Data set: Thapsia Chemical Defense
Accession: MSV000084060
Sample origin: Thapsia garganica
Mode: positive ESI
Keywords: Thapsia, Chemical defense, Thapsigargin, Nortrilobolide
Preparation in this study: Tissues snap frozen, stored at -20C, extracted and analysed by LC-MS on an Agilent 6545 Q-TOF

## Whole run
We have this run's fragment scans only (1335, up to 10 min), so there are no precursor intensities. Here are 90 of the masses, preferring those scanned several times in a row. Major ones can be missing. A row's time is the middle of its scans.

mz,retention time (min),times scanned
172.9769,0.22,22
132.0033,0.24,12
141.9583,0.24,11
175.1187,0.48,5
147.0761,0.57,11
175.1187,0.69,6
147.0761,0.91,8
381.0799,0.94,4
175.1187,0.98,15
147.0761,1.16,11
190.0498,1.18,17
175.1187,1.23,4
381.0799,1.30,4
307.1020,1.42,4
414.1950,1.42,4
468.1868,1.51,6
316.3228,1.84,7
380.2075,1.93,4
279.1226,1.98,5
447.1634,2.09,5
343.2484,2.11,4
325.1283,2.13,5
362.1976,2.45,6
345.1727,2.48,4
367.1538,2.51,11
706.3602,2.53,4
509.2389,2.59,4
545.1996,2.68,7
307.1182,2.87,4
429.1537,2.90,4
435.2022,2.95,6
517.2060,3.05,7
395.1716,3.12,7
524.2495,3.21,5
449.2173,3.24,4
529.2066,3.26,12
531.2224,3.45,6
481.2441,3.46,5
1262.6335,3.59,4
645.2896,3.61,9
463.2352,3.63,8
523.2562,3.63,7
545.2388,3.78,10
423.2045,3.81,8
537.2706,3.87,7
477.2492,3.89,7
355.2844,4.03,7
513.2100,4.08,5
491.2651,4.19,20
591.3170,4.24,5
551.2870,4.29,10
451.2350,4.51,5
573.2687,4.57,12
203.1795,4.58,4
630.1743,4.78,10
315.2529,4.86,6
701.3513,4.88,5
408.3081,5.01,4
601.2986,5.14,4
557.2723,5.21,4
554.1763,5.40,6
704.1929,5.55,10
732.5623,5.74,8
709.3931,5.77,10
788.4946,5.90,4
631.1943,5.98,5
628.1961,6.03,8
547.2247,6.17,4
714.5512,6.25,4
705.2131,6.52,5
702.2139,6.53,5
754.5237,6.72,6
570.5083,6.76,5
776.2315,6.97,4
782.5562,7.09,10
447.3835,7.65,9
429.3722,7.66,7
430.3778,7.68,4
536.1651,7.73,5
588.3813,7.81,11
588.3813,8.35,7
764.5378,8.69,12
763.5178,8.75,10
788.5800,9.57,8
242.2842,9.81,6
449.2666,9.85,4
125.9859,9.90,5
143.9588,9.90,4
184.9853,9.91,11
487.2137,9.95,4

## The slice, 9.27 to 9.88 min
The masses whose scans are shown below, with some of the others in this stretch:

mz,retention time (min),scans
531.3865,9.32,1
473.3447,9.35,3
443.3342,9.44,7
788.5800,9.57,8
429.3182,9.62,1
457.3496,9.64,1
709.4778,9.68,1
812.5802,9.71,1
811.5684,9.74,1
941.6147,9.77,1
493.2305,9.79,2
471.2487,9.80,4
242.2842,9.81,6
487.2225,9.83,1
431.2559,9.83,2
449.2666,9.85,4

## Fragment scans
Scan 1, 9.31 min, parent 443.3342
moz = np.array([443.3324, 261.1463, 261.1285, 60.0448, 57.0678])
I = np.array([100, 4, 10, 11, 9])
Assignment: Tentative composition C23H48NaO6+. This scan alone may not settle the call.

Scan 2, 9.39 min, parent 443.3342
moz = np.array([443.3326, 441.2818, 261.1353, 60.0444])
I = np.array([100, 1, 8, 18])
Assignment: Tentative composition C23H48NaO6+. This scan alone may not settle the call.

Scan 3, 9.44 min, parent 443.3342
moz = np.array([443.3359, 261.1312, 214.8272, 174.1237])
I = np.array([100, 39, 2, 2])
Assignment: Tentative composition C23H48NaO6+. Confidence 0.62. Class: Organooxygen compounds.
Ranked candidates for C23H48O6 [M+Na]+: 2-[2-[2-[2-(2-tridecoxyethoxy)ethoxy]ethoxy]ethoxy]ethanol, CCCCCCCCCCCCCOCCOCCOCCOCCOCCO, p=28%; CC(C)CCCCCCCCCCOCCOCCOCCOCCOCCO, p=4%; something else, p=68%

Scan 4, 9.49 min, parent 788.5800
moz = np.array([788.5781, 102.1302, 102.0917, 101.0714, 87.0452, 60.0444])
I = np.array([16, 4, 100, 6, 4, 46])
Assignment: Small ions: 102.0917 C5H12NO+, 101.0714 C4H9N2O+, 60.0444 C2H6NO+.

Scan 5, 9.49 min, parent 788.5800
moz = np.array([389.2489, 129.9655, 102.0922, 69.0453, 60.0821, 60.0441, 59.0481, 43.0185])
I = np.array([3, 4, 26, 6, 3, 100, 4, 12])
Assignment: Small ions: 69.0453 C3H5N2+, 60.0441 C2H6NO+, 43.0185 C2H3O+.

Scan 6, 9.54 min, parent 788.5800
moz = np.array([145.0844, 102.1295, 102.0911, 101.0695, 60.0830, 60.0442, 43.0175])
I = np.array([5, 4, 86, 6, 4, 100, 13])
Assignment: Small ions: 60.0442 C2H6NO+, 43.0175 C2H3O+.

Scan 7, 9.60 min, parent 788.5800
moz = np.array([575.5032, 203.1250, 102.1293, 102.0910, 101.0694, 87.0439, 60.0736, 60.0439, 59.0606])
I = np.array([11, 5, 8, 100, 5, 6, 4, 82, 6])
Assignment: Small ions: 87.0439 C4H7O2+, 60.0439 C2H6NO+, 59.0606 C2H7N2+.

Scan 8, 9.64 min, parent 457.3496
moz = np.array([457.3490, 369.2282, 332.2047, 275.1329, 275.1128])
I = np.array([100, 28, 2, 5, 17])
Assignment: Ion formula C24H50NaO6+; adduct and structure open. This scan alone may not settle the call.

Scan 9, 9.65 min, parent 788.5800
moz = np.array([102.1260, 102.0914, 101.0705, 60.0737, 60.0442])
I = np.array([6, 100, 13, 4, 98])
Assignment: Small ions: 102.0914 C5H12NO+, 101.0705 C4H9N2O+, 60.0442 C2H6NO+.

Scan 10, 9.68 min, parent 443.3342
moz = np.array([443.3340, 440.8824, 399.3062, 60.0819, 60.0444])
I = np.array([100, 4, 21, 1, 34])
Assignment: Tentative composition C23H48NaO6+. This scan alone may not settle the call.

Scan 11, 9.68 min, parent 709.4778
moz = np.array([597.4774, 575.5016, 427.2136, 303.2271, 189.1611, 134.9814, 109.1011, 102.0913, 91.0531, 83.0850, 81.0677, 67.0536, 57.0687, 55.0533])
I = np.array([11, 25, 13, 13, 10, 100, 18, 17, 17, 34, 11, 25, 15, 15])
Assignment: Fragment formulas: 134.9814 CH5NaO4P+, 83.0850 C6H11+, 67.0536 C5H7+. C38H71NaO8P+; most likely C38H71O8P as [M+Na]+. No structure assigned. Confidence 0.90. Class: Glycerophospholipids.

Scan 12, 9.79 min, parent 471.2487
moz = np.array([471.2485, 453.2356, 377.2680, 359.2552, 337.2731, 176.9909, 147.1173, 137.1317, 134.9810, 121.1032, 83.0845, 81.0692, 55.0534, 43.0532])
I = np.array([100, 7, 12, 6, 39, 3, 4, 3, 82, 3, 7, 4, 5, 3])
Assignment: Assigned product ions: 453.2356 C22H39NaO6P+, 359.2552 C21H36NaO3+, 337.2731 C21H37O3+, 134.9810 CH5NaO4P+, 83.0845 C6H11+, 55.0534 C4H7+. Tentatively CCCCCC=CCC=CCCCCCCCC(=O)OCC(O)COP(=O)(O)OC or a related isomer (C22H41O7P, [M+Na]+). Confidence 0.52. Class: Glycerophospholipids.
Ranked candidates for C22H41O7P [M+Na]+: CCCCCC=CCC=CCCCCCCCC(=O)OCC(O)COP(=O)(O)OC, p=24%; CCCCCC=CCC=CCCCCCCCC(=O)OC(CO)COP(=O)(O)OC (in silico), p=6%; something else, p=70%

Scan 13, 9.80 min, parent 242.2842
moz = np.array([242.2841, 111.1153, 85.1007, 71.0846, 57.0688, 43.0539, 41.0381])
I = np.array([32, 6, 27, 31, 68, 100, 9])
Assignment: Fragments: 57.0688 C4H9+, 43.0539 C3H7+. Ion formula C16H36N+; adduct and structure open. Confidence 1.00. Class: Organonitrogen compounds.

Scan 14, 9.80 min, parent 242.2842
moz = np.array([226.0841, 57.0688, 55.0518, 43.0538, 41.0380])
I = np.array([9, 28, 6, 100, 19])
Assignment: Ion formula C16H36N+; adduct and structure open. Confidence 1.00. Class: Organonitrogen compounds.

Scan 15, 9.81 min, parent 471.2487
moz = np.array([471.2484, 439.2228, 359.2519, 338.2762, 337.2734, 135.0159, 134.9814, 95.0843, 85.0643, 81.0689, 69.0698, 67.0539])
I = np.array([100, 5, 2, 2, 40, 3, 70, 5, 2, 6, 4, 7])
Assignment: Tentatively CCCCCC=CCC=CCCCCCCCC(=O)OCC(O)COP(=O)(O)OC or a related isomer (C22H41O7P, [M+Na]+). Confidence 0.53. Class: Glycerophospholipids.
Ranked candidates for C22H41O7P [M+Na]+: CCCCCC=CCC=CCCCCCCCC(=O)OCC(O)COP(=O)(O)OC, p=33%; CCCCCC=CCC=CCCCCCCCC(=O)OC(CO)COP(=O)(O)OC (in silico), p=6%; something else, p=61%

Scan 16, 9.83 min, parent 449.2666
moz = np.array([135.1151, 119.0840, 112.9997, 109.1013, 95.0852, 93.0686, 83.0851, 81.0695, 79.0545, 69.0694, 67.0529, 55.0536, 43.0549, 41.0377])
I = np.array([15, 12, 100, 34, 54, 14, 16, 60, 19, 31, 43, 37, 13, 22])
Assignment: Elutes with scan 12, and together they fit one molecule, C22H41O7P, as [M+Na]+ there and [M+H]+ here. Fragments: 112.9997 CH6O4P+, 109.1013 C8H13+, 95.0852 C7H11+, 81.0695 C6H9+, 69.0694 C5H9+, 55.0536 C4H7+. Tentatively CCCCCC=CCC=CCCCCCCCC(=O)OCC(O)COP(=O)(O)OC or a related isomer (C22H41O7P, [M+H]+). Confidence 0.52. Class: Glycerophospholipids.
Ranked candidates for C22H41O7P [M+H]+: CCCCCC=CCC=CCCCCCCCC(=O)OCC(O)COP(=O)(O)OC, p=30%; something else, p=70%

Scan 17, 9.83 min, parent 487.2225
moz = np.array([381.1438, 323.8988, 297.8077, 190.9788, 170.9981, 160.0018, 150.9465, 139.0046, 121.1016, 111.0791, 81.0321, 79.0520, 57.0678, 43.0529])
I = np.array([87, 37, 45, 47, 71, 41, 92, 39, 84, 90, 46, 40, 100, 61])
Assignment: Elutes with scan 12, and together they fit one molecule, C22H41O7P, as [M+Na]+ there and [M+K]+ here. That would make the ion C22H41KO7P+.

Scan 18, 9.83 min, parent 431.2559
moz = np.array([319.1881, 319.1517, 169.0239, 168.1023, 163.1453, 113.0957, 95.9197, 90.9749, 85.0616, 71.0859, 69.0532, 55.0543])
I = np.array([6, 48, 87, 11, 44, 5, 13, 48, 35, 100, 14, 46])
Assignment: Tentative composition C22H40O6P+. Another ion of the same compound would help confirm this. Much of the strong signal is not assigned to this ion.

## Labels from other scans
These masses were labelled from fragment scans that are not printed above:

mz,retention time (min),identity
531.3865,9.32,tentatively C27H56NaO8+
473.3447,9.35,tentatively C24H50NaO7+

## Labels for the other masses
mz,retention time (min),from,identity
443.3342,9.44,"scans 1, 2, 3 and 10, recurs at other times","tentatively C23H48NaO6+ (perhaps background, or a peak's tail)"
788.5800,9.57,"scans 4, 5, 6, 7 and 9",unassigned
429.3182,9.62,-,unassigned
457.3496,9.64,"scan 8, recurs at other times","probably C24H50NaO6+ (perhaps background, or a peak's tail)"
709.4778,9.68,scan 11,probably C38H71O8P [M+Na]+
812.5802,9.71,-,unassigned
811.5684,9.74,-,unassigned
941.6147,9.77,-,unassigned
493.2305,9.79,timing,probably [M+2Na-H]+ of the molecule that gives 449.2666 (tentatively CCCCCC=CCC=CCCCCCCCC(=O)OCC(O)COP(=O)(O)OC or an isomer)
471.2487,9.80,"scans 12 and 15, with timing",probably [M+Na]+ of the molecule that gives 449.2666 (tentatively CCCCCC=CCC=CCCCCCCCC(=O)OCC(O)COP(=O)(O)OC or an isomer)
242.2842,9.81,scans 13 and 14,C16H36N+
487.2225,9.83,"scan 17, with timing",probably [M+K]+ of the molecule that gives 449.2666 (tentatively CCCCCC=CCC=CCCCCCCCC(=O)OCC(O)COP(=O)(O)OC or an isomer)
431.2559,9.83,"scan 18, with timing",probably [M+H-H2O]+ of the molecule that gives 449.2666 (tentatively CCCCCC=CCC=CCCCCCCCC(=O)OCC(O)COP(=O)(O)OC or an isomer)
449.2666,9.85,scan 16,"tentatively CCCCCC=CCC=CCCCCCCCC(=O)OCC(O)COP(=O)(O)OC or an isomer, C22H41O7P [M+H]+"

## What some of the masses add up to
- At 9.85 min, 5 masses probably come from one molecule, tentatively CCCCCC=CCC=CCCCCCCCC(=O)OCC(O)COP(=O)(O)OC or an isomer (C22H41O7P): 449.2666 [M+H]+, 471.2487 [M+Na]+, 487.2225 [M+K]+, 431.2559 [M+H-H2O]+ and 493.2305 [M+2Na-H]+.